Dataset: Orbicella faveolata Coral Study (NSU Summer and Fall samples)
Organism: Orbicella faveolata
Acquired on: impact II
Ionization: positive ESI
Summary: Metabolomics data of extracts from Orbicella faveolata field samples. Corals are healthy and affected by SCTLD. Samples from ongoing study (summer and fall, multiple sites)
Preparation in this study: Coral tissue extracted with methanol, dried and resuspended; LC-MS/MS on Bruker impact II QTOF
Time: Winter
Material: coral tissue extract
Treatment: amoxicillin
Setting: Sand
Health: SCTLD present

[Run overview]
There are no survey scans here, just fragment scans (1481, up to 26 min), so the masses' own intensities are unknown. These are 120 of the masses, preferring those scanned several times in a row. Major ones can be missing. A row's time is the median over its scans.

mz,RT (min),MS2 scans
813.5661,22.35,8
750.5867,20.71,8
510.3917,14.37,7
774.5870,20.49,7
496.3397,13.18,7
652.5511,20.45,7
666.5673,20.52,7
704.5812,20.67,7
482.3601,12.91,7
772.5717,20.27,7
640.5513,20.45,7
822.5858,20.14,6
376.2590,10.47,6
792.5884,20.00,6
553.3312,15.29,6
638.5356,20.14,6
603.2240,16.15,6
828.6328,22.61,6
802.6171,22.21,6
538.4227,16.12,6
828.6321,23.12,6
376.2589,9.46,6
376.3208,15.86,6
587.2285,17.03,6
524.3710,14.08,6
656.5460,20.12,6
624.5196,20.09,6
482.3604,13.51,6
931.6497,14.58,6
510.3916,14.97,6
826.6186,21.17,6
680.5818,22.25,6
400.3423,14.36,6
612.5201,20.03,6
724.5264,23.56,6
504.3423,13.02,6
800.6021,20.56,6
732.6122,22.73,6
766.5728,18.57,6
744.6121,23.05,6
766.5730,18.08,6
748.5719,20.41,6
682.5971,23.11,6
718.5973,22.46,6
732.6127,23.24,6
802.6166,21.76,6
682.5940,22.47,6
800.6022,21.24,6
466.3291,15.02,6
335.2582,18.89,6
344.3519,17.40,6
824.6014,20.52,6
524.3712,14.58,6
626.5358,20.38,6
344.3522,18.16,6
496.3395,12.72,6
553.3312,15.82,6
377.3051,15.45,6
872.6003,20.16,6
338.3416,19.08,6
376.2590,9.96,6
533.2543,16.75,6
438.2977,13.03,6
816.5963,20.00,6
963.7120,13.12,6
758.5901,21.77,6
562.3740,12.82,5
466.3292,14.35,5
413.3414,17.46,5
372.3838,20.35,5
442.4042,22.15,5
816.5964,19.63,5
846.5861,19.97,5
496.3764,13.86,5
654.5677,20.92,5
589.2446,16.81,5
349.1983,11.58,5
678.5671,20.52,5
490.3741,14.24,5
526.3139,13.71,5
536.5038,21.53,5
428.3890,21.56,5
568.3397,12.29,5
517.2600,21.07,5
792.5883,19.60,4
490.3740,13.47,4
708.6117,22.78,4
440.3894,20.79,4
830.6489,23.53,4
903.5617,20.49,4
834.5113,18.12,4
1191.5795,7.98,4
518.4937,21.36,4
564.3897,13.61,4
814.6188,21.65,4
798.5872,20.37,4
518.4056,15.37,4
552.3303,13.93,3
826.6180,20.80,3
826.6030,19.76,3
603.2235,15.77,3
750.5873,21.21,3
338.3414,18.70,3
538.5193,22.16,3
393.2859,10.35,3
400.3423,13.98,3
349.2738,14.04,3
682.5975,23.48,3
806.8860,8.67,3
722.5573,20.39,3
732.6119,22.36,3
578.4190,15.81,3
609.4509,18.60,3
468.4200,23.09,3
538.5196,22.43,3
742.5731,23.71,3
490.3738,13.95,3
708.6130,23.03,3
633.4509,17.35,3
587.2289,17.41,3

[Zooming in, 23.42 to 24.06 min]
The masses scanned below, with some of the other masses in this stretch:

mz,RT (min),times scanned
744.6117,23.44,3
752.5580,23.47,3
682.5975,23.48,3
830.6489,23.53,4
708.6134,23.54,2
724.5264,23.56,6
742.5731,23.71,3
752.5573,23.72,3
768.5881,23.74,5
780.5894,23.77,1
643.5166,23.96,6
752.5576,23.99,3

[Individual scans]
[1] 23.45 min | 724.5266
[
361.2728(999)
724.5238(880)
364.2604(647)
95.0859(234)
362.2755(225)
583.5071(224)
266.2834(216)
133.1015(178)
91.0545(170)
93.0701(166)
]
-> Formula only (level 4): ion C41H75NO7P+; adduct uncertain.
Peak assignments:
- 91.0545: C7H7+
- 93.0701: C7H9+
- 95.0859: C7H11+
- 133.1015: C10H13+
- 361.2728: C23H37O3+
- 364.2604: C18H39NO4P+
- 583.5071: C39H67O3+
- 724.5238: C41H75NO7P+ precursor

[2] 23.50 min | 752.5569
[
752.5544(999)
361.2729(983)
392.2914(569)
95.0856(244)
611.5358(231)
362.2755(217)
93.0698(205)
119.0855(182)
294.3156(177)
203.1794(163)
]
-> Precursor ion composition C43H79NO7P+; no structure assigned.
Peak assignments:
- 93.0698: C7H9+
- 95.0856: C7H11+
- 119.0855: C9H11+
- 203.1794: C15H23+
- 294.3156: C20H40N+
- 361.2729: C23H37O3+
- 392.2914: C20H43NO4P+
- 752.5544: C43H79NO7P+ precursor

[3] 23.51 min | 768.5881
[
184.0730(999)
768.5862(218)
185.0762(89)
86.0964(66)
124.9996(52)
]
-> Lipid: PC O-36:4 (C44H82NO7P, [M+H]+).
Peak assignments:
- 86.0964: C5H12N+
- 124.9996: C2H6O4P+
- 768.5862: C44H83NO7P+ precursor

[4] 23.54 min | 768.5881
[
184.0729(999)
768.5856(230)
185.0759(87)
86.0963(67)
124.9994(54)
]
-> Level 3: PC O-36:4 | C44H82NO7P | [M+H]+. Sum composition; the individual chains are not resolved.
Peak assignments:
- 86.0963: C5H12N+
- 124.9994: C2H6O4P+
- 768.5856: C44H83NO7P+ precursor

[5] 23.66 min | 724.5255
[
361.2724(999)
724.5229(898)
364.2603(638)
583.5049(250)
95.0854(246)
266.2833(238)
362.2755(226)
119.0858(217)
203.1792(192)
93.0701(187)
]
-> Precursor ion composition C41H75NO7P+; no structure assigned.
Peak assignments:
- 93.0701: C7H9+
- 95.0854: C7H11+
- 119.0858: C9H11+
- 203.1792: C15H23+
- 364.2603: C18H39NO4P+
- 724.5229: C41H75NO7P+ precursor

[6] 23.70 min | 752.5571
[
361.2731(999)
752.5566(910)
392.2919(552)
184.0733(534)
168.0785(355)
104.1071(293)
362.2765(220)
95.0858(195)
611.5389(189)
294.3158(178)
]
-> The ion is C43H79NO7P+. Estimated probability 1.00. Class: Glycerophospholipids.
Peak assignments:
- 95.0858: C7H11+
- 104.1071: C5H14NO+
- 168.0785: C5H15NO3P+
- 294.3158: C20H40N+
- 361.2731: C23H37O3+
- 392.2919: C20H43NO4P+
- 611.5389: C41H71O3+
- 752.5566: C43H79NO7P+ precursor

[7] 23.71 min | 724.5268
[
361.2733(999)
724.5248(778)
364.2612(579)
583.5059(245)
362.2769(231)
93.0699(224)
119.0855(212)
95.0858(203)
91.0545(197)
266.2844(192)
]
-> The ion is C41H75NO7P+. Estimated probability 0.99. Class: Glycerophospholipids.
Peak assignments:
- 91.0545: C7H7+
- 93.0699: C7H9+
- 95.0858: C7H11+
- 119.0855: C9H11+
- 266.2844: C18H36N+
- 361.2733: C23H37O3+
- 364.2612: C18H39NO4P+
- 724.5248: C41H75NO7P+ precursor

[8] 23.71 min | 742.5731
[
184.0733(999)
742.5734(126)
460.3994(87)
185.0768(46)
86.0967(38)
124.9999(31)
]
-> Lipid: PC O-34:3 (C42H80NO7P, [M+H]+). Only the total of carbons and double bonds is known.

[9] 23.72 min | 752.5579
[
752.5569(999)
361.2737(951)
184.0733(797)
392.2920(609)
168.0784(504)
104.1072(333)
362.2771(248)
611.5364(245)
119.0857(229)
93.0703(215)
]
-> The ion is C43H79NO7P+. Estimated probability 1.00. Class: Glycerophospholipids.
Peak assignments:
- 93.0703: C7H9+
- 104.1072: C5H14NO+
- 119.0857: C9H11+
- 168.0784: C5H15NO3P+
- 361.2737: C23H37O3+
- 392.2920: C20H43NO4P+
- 752.5569: C43H79NO7P+ precursor

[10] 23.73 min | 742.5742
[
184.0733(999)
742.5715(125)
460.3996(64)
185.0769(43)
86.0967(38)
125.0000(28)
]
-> Lipid: PC O-34:3 (C42H80NO7P, [M+H]+).

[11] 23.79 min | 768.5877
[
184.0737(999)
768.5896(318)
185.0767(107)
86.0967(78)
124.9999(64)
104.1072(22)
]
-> ether phosphatidylcholine; PC O-36:4; C44H82NO7P; [M+H]+.
Peak assignments:
- 86.0967: C5H12N+
- 124.9999: C2H6O4P+
- 768.5896: C44H83NO7P+ precursor

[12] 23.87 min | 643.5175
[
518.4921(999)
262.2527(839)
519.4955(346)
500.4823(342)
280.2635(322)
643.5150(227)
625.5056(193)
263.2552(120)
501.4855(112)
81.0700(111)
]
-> Likely formula C36H71N2O5P ([M+H]+, ion C36H72N2O5P+). Estimated probability 0.70.
Ranked candidates for C36H71N2O5P [M+H]+:
- CCCCCCCCCC=CCCC=CC(O)C(COP(=O)(O)CCN)NC(=O)CCCCCCCCCCCCCCC (34%)
- other (66%)
Peak assignments:
- 81.0700: C6H9+
- 262.2527: C18H32N+
- 280.2635: C18H34NO+
- 500.4823: C34H62NO+
- 518.4921: C34H64NO2+
- 625.5056: C36H70N2O4P+
- 643.5150: C36H72N2O5P+ precursor

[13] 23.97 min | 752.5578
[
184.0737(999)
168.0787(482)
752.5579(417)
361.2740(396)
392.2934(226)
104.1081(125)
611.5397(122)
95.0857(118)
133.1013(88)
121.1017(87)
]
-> The ion is C43H79NO7P+. Estimated probability 1.00. Class: Glycerophospholipids.
Peak assignments:
- 95.0857: C7H11+
- 104.1081: C5H14NO+
- 121.1017: C9H13+
- 133.1013: C10H13+
- 168.0787: C5H15NO3P+
- 361.2740: C23H37O3+
- 392.2934: C20H43NO4P+
- 611.5397: C41H71O3+
- 752.5579: C43H79NO7P+ precursor

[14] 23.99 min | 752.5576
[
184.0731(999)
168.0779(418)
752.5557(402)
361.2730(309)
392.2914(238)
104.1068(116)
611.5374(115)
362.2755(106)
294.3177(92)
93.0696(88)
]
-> The ion is C43H79NO7P+. Estimated probability 1.00. Class: Glycerophospholipids.
Peak assignments:
- 93.0696: C7H9+
- 104.1068: C5H14NO+
- 168.0779: C5H15NO3P+
- 361.2730: C23H37O3+
- 392.2914: C20H43NO4P+
- 752.5557: C43H79NO7P+ precursor

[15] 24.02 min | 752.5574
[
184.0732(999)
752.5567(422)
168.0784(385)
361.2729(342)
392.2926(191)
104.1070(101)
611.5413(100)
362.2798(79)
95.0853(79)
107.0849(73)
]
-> The ion is C43H79NO7P+. Estimated probability 1.00. Class: Glycerophospholipids.
Peak assignments:
- 95.0853: C7H11+
- 104.1070: C5H14NO+
- 107.0849: C8H11+
- 168.0784: C5H15NO3P+
- 361.2729: C23H37O3+
- 392.2926: C20H43NO4P+
- 611.5413: C41H71O3+
- 752.5567: C43H79NO7P+ precursor

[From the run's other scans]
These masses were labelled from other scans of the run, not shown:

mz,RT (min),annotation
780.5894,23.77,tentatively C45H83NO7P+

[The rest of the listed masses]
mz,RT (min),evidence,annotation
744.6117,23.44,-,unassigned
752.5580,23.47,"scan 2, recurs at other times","C43H79NO7P+ (perhaps background, or a peak's tail)"
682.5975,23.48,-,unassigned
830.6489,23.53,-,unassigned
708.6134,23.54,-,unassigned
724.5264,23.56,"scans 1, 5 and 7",C41H75NO7P+
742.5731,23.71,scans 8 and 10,"PC O-34:3, C42H80NO7P [M+H]+"
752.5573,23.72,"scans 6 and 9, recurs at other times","C43H79NO7P+ (perhaps background, or a peak's tail)"
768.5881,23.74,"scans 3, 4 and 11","PC O-36:4, C44H82NO7P [M+H]+"
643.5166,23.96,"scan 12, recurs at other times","probably C36H71N2O5P [M+H]+ (perhaps background, or a peak's tail)"
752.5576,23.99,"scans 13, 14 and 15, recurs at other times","C43H79NO7P+ (perhaps background, or a peak's tail)"